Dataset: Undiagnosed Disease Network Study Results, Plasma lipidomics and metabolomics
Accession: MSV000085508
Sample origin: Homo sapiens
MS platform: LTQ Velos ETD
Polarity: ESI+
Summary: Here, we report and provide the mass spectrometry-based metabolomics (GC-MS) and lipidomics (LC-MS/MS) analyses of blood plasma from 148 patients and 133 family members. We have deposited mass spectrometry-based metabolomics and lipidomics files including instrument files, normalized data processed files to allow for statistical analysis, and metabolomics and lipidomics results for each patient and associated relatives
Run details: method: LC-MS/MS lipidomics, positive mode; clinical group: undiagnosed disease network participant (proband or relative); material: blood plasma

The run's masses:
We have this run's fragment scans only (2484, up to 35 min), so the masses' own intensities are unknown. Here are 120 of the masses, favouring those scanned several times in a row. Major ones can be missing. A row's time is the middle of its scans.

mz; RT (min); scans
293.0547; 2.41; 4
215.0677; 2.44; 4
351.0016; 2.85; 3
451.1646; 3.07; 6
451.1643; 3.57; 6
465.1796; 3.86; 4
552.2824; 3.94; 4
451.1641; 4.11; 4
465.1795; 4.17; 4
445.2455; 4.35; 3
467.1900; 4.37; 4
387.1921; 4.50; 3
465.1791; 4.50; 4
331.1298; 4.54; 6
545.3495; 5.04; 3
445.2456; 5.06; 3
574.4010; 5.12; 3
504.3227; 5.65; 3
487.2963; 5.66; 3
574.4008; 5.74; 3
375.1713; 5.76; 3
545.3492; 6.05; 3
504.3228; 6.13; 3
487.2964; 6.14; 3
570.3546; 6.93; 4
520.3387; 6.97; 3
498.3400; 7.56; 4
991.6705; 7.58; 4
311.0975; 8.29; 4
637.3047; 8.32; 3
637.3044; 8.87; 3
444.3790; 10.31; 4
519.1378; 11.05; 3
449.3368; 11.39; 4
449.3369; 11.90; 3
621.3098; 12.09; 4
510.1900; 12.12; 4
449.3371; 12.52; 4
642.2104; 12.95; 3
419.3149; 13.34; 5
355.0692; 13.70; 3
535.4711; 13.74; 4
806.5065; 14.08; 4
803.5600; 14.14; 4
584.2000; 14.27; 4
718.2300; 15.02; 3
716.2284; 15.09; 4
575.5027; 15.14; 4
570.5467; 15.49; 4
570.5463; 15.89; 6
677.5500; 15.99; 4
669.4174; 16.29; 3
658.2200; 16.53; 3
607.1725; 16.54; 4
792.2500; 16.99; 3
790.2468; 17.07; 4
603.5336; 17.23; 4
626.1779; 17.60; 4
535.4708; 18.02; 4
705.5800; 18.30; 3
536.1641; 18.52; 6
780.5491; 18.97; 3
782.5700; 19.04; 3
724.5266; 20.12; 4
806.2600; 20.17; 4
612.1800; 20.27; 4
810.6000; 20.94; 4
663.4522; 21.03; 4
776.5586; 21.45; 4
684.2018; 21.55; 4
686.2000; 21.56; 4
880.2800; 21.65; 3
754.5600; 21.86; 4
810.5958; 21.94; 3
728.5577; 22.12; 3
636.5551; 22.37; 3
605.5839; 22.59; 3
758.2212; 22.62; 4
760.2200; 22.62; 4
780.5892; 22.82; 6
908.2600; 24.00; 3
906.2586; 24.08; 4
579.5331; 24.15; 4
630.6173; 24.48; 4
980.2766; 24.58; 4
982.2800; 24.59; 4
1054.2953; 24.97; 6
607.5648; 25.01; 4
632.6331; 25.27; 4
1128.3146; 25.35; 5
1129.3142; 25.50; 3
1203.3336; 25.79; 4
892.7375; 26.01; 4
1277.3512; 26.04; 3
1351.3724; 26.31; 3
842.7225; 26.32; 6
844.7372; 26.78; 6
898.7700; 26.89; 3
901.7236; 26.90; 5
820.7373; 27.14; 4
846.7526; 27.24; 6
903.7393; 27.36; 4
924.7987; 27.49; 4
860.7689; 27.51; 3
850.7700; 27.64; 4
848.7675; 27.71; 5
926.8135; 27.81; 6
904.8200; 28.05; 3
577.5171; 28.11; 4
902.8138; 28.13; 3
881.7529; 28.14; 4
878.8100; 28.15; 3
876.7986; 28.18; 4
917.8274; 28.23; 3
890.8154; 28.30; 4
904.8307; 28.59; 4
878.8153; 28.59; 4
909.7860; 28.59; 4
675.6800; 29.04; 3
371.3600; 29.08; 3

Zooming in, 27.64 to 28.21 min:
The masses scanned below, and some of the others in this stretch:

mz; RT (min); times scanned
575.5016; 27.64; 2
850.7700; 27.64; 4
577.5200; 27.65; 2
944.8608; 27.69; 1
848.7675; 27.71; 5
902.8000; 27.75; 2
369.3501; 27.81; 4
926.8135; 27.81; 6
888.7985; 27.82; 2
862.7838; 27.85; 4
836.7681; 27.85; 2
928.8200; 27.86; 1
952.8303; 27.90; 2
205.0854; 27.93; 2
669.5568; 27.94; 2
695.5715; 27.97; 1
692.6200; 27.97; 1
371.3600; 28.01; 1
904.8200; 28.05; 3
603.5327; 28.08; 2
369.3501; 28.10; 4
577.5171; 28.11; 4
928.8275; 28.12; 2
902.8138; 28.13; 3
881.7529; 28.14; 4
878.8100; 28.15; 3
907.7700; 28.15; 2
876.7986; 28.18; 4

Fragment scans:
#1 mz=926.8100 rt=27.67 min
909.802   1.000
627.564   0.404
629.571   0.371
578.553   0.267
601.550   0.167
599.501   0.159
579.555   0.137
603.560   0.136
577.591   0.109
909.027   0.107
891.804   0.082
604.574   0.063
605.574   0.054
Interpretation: Tentative composition C59H106NO6+. What was isolated is the M+2 isotope of that ion.

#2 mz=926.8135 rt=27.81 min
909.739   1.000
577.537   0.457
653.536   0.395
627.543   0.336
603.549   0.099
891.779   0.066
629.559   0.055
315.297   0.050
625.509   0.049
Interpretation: Tentative composition C59H108NO6+.

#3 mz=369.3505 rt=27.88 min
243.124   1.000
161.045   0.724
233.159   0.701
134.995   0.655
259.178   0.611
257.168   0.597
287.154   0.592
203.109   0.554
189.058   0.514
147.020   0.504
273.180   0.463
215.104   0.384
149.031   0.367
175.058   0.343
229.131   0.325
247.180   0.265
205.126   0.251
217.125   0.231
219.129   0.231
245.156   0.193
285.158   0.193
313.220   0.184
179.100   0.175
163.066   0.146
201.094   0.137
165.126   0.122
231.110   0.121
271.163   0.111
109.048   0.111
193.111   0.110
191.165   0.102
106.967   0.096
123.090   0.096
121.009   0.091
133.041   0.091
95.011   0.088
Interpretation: The ion is C27H45+. A better scan would help confirm this. Much of the strong signal is not assigned to this ion.

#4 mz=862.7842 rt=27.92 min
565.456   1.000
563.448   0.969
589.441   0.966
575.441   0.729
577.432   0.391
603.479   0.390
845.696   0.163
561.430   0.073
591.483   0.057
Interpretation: The ion is C54H104NO6+. A better scan would help confirm this. Much of the strong signal is not assigned to this ion.

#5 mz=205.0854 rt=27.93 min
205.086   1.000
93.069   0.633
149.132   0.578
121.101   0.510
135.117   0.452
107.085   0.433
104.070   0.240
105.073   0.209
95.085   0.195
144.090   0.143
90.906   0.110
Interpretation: The ion is C12H13O3+.

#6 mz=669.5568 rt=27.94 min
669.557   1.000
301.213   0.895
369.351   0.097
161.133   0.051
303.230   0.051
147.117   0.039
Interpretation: Tentatively the lipid CE 18:3 (C45H74O2, [M+Na]+).
Peak formulas, by exact mass: 147.117 C11H15+; 161.133 C12H17+; 301.213 C18H30NaO2+; 303.230 C18H32NaO2+; 369.351 C27H45+; 669.557 C45H74NaO2+ (precursor)

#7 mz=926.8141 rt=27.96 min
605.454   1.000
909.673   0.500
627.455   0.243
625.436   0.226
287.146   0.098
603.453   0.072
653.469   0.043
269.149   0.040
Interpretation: Tentative composition C59H108NO6+. A better scan would help confirm this. Much of the strong signal is not assigned to this ion.

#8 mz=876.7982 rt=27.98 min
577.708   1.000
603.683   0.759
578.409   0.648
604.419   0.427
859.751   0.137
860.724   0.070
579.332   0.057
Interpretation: The ion is C55H106NO6+. A better scan would help confirm this.

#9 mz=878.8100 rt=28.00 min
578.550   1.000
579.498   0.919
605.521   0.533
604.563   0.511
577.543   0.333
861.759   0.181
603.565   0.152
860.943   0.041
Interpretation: Tentative composition C55H106NO6+. What was isolated is the M+2 isotope of that ion.

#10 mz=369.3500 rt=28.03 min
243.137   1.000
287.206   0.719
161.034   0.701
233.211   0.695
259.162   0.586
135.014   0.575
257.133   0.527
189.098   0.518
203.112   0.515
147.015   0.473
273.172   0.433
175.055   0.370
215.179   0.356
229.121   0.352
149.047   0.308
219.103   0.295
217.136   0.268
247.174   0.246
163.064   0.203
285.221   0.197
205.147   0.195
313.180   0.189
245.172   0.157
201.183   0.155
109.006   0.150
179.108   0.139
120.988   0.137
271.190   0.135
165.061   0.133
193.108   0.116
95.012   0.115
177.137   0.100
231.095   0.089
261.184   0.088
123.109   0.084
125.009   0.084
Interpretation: The ion is C27H45+. A better scan would help confirm this. Much of the strong signal is not assigned to this ion.

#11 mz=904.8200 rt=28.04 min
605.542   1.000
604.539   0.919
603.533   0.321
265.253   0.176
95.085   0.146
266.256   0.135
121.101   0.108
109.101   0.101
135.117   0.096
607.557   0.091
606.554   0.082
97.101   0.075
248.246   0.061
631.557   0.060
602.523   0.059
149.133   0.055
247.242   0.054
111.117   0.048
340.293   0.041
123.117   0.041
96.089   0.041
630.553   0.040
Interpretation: Tentative composition C57H108NO6+. What was isolated is the M+2 isotope of that ion.

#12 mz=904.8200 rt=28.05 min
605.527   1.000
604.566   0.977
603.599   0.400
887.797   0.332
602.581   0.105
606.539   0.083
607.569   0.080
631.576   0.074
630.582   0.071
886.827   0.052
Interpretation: Tentative composition C57H108NO6+. What was isolated is the M+2 isotope of that ion.

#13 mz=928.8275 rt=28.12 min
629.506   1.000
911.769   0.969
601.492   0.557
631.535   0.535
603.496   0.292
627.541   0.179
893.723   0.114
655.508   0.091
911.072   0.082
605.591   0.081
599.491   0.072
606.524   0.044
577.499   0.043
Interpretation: Tentative composition C59H110NO6+. A better scan would help confirm this.

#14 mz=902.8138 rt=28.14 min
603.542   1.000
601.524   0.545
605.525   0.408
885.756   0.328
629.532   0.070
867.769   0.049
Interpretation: The ion is C57H108NO6+.

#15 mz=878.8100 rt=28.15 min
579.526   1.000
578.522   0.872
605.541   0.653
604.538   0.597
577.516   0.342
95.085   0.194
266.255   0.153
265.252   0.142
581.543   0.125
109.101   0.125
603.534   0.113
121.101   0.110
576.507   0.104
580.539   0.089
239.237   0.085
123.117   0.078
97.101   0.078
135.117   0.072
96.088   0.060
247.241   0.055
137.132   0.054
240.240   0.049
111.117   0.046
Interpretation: Tentative composition C55H106NO6+. What was isolated is the M+2 isotope of that ion.

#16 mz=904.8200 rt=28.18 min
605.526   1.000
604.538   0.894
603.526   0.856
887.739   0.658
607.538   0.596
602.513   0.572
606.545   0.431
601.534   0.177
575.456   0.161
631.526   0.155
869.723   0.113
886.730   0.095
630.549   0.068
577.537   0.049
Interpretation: Tentative composition C57H108NO6+. What was isolated is the M+2 isotope of that ion.

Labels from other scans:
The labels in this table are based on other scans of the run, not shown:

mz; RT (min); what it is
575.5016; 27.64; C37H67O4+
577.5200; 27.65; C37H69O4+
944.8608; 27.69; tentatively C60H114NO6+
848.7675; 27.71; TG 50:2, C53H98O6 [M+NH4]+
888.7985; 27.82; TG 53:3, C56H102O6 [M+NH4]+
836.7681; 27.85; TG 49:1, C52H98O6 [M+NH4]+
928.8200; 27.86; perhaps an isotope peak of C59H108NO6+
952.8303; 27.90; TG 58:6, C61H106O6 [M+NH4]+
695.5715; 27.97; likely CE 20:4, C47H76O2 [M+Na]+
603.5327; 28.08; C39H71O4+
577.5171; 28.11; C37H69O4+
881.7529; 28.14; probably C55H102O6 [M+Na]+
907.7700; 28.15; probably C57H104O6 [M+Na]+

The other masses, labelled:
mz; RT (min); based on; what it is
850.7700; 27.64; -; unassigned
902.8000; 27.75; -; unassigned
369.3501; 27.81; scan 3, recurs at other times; probably C27H45+ (the spectrum may be mixed) (perhaps background, or a peak's tail)
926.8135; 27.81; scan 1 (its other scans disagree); perhaps an isotope peak of C59H106NO6+
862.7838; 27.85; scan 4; probably C54H104NO6+ (the spectrum may be mixed)
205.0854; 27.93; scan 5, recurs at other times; probably C12H13O3+ (perhaps background, or a peak's tail)
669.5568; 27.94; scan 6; tentatively CE 18:3, C45H74O2 [M+Na]+
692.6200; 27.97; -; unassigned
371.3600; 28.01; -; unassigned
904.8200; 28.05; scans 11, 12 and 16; perhaps an isotope peak of C57H108NO6+
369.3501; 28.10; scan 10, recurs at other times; probably C27H45+ (the spectrum may be mixed) (perhaps background, or a peak's tail)
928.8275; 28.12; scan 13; tentatively C59H110NO6+
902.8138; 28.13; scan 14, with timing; probably [M+NH4]+ of the molecule that gives 907.7700 (C57H104O6)
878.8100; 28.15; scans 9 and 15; perhaps an isotope peak of C55H106NO6+
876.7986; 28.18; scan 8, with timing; probably [M+NH4]+ of the molecule that gives 881.7529 (C55H102O6)

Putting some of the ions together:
- At 28.14 min, 2 masses probably come from one molecule, C55H102O6: 881.7529 [M+Na]+ and 876.7986 [M+NH4]+.
- At 28.15 min, 2 masses probably come from one molecule, C57H104O6: 907.7700 [M+Na]+ and 902.8138 [M+NH4]+.